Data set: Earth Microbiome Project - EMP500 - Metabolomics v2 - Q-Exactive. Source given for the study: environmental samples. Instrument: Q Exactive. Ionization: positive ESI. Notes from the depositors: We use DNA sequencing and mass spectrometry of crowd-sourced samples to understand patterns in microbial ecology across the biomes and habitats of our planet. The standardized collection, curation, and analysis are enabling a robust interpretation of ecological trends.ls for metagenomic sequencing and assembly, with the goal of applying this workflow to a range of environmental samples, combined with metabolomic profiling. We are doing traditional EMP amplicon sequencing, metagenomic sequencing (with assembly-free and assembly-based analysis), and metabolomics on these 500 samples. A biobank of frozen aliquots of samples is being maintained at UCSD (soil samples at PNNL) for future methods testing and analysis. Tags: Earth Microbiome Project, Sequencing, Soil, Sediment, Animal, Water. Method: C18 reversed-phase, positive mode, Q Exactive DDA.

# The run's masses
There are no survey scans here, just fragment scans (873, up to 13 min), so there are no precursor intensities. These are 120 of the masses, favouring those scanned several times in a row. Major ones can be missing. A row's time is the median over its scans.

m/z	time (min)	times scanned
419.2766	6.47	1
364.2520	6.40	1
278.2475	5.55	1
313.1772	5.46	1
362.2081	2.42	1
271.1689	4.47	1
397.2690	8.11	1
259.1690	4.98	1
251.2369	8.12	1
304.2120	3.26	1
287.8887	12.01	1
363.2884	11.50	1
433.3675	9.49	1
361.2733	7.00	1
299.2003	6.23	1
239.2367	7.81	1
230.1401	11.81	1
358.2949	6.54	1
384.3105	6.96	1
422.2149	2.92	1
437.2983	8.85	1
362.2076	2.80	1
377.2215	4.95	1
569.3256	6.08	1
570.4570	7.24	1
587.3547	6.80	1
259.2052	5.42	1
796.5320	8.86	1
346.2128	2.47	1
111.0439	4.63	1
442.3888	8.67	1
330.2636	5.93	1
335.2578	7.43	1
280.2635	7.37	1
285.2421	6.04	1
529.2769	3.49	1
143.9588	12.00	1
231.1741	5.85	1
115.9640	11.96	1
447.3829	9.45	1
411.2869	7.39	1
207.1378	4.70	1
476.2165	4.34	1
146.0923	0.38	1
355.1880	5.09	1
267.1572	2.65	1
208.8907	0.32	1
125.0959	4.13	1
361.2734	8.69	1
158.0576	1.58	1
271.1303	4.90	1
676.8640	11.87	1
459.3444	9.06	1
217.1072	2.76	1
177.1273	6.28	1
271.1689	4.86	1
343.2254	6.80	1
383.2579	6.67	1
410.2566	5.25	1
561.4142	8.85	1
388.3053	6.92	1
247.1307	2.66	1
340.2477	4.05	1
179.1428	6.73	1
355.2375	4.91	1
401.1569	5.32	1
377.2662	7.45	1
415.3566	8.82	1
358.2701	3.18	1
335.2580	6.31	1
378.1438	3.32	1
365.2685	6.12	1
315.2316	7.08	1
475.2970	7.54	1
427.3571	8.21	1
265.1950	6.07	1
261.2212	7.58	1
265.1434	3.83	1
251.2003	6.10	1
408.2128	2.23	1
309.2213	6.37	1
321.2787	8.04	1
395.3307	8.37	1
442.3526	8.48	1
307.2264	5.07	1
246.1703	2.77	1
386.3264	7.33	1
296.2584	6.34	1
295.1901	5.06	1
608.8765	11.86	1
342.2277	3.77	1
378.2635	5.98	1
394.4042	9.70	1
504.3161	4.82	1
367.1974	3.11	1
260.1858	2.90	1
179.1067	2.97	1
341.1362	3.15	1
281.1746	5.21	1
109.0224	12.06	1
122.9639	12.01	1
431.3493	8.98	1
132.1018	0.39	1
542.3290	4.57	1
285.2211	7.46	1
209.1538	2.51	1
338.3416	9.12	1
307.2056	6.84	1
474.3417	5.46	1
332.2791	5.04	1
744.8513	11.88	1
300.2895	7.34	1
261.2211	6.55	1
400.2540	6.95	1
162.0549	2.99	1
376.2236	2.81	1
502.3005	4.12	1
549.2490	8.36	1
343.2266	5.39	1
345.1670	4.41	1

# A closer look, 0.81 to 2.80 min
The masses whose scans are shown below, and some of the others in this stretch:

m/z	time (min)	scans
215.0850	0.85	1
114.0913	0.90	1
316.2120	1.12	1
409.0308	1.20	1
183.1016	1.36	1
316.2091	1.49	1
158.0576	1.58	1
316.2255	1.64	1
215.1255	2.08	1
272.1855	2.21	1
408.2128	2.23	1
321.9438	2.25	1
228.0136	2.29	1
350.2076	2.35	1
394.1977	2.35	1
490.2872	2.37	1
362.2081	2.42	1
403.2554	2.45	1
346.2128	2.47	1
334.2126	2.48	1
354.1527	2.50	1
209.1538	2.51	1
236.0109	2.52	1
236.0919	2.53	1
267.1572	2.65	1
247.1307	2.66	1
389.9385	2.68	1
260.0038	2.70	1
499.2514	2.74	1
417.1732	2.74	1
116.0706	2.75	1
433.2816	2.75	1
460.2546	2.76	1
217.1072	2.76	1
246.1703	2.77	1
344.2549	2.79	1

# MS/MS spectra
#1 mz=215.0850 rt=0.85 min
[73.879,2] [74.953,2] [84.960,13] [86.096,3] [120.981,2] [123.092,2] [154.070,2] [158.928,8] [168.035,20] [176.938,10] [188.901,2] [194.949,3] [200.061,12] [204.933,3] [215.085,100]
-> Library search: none. No confident formula. Small ions: 123.092 C7H11N2+, 86.096 C5H12N+. Possible markers: 86.096 (leucine or isoleucine immonium).

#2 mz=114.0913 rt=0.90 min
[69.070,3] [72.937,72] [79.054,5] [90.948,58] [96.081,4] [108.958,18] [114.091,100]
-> Tentative composition C6H12NO+. Some main peaks are unassigned, so the spectrum may be mixed.

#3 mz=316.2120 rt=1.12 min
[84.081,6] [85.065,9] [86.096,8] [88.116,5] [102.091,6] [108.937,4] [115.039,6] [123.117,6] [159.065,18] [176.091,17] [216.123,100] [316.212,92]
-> Tentatively COC(=O)CCC(=O)OCCN1C(C)(C)CC(O)CC1(C)C (C16H29NO5, [M+H]+).
Possible structures for C16H29NO5 [M+H]+ (probability): COC(=O)CCC(=O)OCCN1C(C)(C)CC(O)CC1(C)C (65%); C=C(CC(=O)OC)OOCCN1C(C)(C)CC(O)CC1(C)C (6%); COC(=O)CCC(=O)OCCN1C(C)(C)CCC(O)C1(C)C (3%); not listed (26%)
Assigned peaks: 84.081 C5H10N+; 85.065 C5H9O+; 86.096 C5H12N+; 102.091 C5H12NO+; 115.039 C5H7O3+; 123.117 C9H15+; 159.065 C7H11O4+; 176.091 C7H14NO4+; 216.123 C10H18NO4+; 316.212 C16H30NO5+ precursor

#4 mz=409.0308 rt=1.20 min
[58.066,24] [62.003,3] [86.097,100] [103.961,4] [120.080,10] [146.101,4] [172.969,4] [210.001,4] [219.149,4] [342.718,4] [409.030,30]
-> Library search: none. Candidate ion formulas, none certain: C20H13N2O4S2+, score 0.43; C18H19BrClN2O2+, score 0.33. Small ions: 120.080 C8H10N+, 86.097 C5H12N+. Possible markers: 86.097 (leucine or isoleucine immonium).

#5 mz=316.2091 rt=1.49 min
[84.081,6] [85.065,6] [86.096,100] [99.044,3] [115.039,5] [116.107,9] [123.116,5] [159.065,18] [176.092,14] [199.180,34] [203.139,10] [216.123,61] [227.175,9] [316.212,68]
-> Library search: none. No confident formula. Small ions: 116.107 C6H14NO+, 86.096 C5H12N+, 85.065 C5H9O+, 84.081 C5H10N+. Possible markers: 86.096 (leucine or isoleucine immonium).

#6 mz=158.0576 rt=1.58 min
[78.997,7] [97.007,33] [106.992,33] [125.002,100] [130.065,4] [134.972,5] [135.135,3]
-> Ion formula C8H9NNaO+; adduct and structure open. This ion alone may not settle the call. Some main peaks are unassigned, so the spectrum may be mixed.

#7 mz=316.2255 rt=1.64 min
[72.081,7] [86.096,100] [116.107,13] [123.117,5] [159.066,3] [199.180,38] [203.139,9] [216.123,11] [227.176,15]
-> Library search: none. No confident formula. Small ions: 116.107 C6H14NO+, 86.096 C5H12N+, 72.081 C4H10N+. Possible markers: 86.096 (leucine or isoleucine immonium).

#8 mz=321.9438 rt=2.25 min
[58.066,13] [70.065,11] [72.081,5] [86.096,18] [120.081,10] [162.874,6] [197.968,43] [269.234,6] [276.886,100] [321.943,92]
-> Likely formula C10H13Br2NO ([M+H]+, ion C10H14Br2NO+).
Possible structures for C10H13Br2NO [M+H]+ (probability): 2,6-dibromo-4-[2-(dimethylamino)ethyl]phenol, CN(C)CCc1cc(Br)c(O)c(Br)c1 (31%); not listed (69%)
Assigned peaks: 58.066 C3H8N+; 70.065 C4H8N+; 72.081 C4H10N+; 86.096 C5H12N+; 120.081 C8H10N+; 197.968 C8H7BrO+•; 276.886 C8H7Br2O+ (loss of C2H7N); 321.943 C10H14Br2NO+ precursor

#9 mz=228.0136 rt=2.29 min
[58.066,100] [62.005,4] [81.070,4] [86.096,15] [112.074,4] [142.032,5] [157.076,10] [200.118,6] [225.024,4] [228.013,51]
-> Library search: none. No confident formula.

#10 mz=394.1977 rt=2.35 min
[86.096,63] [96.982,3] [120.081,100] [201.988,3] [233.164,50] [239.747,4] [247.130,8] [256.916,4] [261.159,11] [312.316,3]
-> Likely formula C19H27N3O6 ([M+H]+, ion C19H28N3O6+).
Possible structures for C19H27N3O6 [M+H]+ (probability): Ile-Phe-Asp, CCC(C)C(N)C(=O)NC(Cc1ccccc1)C(=O)NC(CC(=O)O)C(=O)O (51%); Leu-Phe-Asp, CC(C)CC(N)C(=O)NC(Cc1ccccc1)C(=O)NC(CC(=O)O)C(=O)O (9%); not listed (40%)
Assigned peaks: 86.096 C5H12N+; 120.081 C8H10N+; 233.164 C14H21N2O+; 261.159 C15H21N2O2+

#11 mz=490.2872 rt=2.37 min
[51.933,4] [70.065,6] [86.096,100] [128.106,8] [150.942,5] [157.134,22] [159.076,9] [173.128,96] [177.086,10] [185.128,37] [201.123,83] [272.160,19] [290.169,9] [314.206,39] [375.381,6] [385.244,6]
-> Likely formula C21H39N5O8 ([M+H]+, ion C21H40N5O8+).
Assigned peaks: 70.065 C4H8N+; 86.096 C5H12N+; 128.106 C7H14NO+; 157.134 C8H17N2O+; 159.076 C6H11N2O3+; 173.128 C8H17N2O2+; 177.086 C6H13N2O4+; 185.128 C9H17N2O2+; 201.123 C9H17N2O3+; 272.160 C12H22N3O4+; 314.206 C15H28N3O4+; 385.244 C18H33N4O5+

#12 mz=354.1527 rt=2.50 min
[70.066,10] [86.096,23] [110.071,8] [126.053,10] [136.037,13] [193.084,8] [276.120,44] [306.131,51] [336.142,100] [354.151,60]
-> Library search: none. Candidate ion formulas, none certain: C15H25NNaO7+, score 0.50. If right, neutral C15H25NO7, [M+Na]+. Assuming C15H25NNaO7+: fragments: 336.142 C15H23NNaO6+, 306.131 C14H21NNaO5+, 276.120 C13H19NNaO4+, 193.084 C9H14NaO3+, 136.037 C5H7NNaO2+, 126.053 C4H9NNaO2+, 86.096 C5H12N+, 70.066 C4H8N+. Precursor loses H2O to 336.142.

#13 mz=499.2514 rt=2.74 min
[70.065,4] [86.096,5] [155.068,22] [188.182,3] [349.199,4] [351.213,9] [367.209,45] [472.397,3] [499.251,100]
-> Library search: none. No confident formula. Precursor loses C5H8O4 to 367.209. Small ions: 86.096 C5H12N+, 70.065 C4H8N+.

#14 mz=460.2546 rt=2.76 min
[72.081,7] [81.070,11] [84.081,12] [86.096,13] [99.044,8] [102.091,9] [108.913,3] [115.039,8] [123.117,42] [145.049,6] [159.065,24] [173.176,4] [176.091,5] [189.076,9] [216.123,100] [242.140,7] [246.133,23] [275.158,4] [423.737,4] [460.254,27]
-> Likely formula C22H37NO9 ([M+H]+, ion C22H38NO9+).
Possible structures for C22H37NO9 [M+H]+ (probability): COC(=O)CCC(=O)OC1CC(C)(C)N(CCOC(=O)CCC(=O)OCCO)C(C)(C)C1 (in silico) (20%); not listed (80%)
Assigned peaks: 72.081 C4H10N+; 81.070 C6H9+; 84.081 C5H10N+; 86.096 C5H12N+; 99.044 C5H7O2+; 102.091 C5H12NO+; 115.039 C5H7O3+; 123.117 C9H15+; 145.049 C6H9O4+; 159.065 C7H11O4+; 176.091 C7H14NO4+; 189.076 C8H13O5+; 216.123 C10H18NO4+; 246.133 C11H20NO5+; 460.254 C22H38NO9+ precursor

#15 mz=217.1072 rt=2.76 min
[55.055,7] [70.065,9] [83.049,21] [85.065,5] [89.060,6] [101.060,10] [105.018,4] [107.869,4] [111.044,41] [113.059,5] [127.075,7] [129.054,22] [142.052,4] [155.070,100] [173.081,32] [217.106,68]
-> Tentatively Lactone G (AA-DEG), O=C1CCCCC(=O)OCCOCCO1 (C10H16O5, [M+H]+).
Possible structures for C10H16O5 [M+H]+ (probability): Lactone G (AA-DEG), O=C1CCCCC(=O)OCCOCCO1 (61%); not listed (39%)
Assigned peaks: 55.055 C4H7+; 83.049 C5H7O+; 85.065 C5H9O+; 89.060 C4H9O2+; 101.060 C5H9O2+; 111.044 C6H7O2+; 113.059 C6H9O2+; 127.075 C7H11O2+ (loss of C3H6O3); 129.054 C6H9O3+ (loss of C4H8O2); 155.070 C8H11O3+ (loss of C2H6O2); 173.081 C8H13O4+ (loss of C2H4O); 217.106 C10H17O5+ precursor

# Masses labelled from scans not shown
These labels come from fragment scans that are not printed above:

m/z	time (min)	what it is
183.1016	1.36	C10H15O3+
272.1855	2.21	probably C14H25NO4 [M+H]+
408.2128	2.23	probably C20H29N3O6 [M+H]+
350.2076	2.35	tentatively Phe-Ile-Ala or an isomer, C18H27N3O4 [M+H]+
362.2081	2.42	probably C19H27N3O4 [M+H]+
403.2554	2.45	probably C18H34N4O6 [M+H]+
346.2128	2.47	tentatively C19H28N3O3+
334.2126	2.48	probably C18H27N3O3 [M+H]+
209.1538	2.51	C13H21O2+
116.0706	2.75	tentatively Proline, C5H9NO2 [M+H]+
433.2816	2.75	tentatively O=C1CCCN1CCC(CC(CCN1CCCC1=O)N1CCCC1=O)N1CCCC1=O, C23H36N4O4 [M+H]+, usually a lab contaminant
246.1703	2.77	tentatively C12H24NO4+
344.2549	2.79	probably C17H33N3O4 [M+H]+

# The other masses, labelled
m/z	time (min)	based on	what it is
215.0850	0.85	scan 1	unknown
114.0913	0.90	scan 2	tentatively C6H12NO+ (the spectrum may be mixed)
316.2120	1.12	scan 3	tentatively COC(=O)CCC(=O)OCCN1C(C)(C)CC(O)CC1(C)C, C16H29NO5 [M+H]+, usually a lab contaminant
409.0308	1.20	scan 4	unknown
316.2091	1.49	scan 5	unknown
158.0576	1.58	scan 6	probably C8H9NNaO+ (the spectrum may be mixed)
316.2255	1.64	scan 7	unknown
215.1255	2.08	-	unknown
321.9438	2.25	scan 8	probably C10H13Br2NO [M+H]+
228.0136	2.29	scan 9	unknown
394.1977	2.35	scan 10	probably C19H27N3O6 [M+H]+
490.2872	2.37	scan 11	probably C21H39N5O8 [M+H]+
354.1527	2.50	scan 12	unknown
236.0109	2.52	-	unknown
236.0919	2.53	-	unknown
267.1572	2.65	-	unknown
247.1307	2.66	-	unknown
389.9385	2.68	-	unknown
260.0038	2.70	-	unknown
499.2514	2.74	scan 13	unknown
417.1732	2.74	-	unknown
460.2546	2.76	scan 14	probably C22H37NO9 [M+H]+
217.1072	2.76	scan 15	tentatively Lactone G (AA-DEG), C10H16O5 [M+H]+, usually a lab contaminant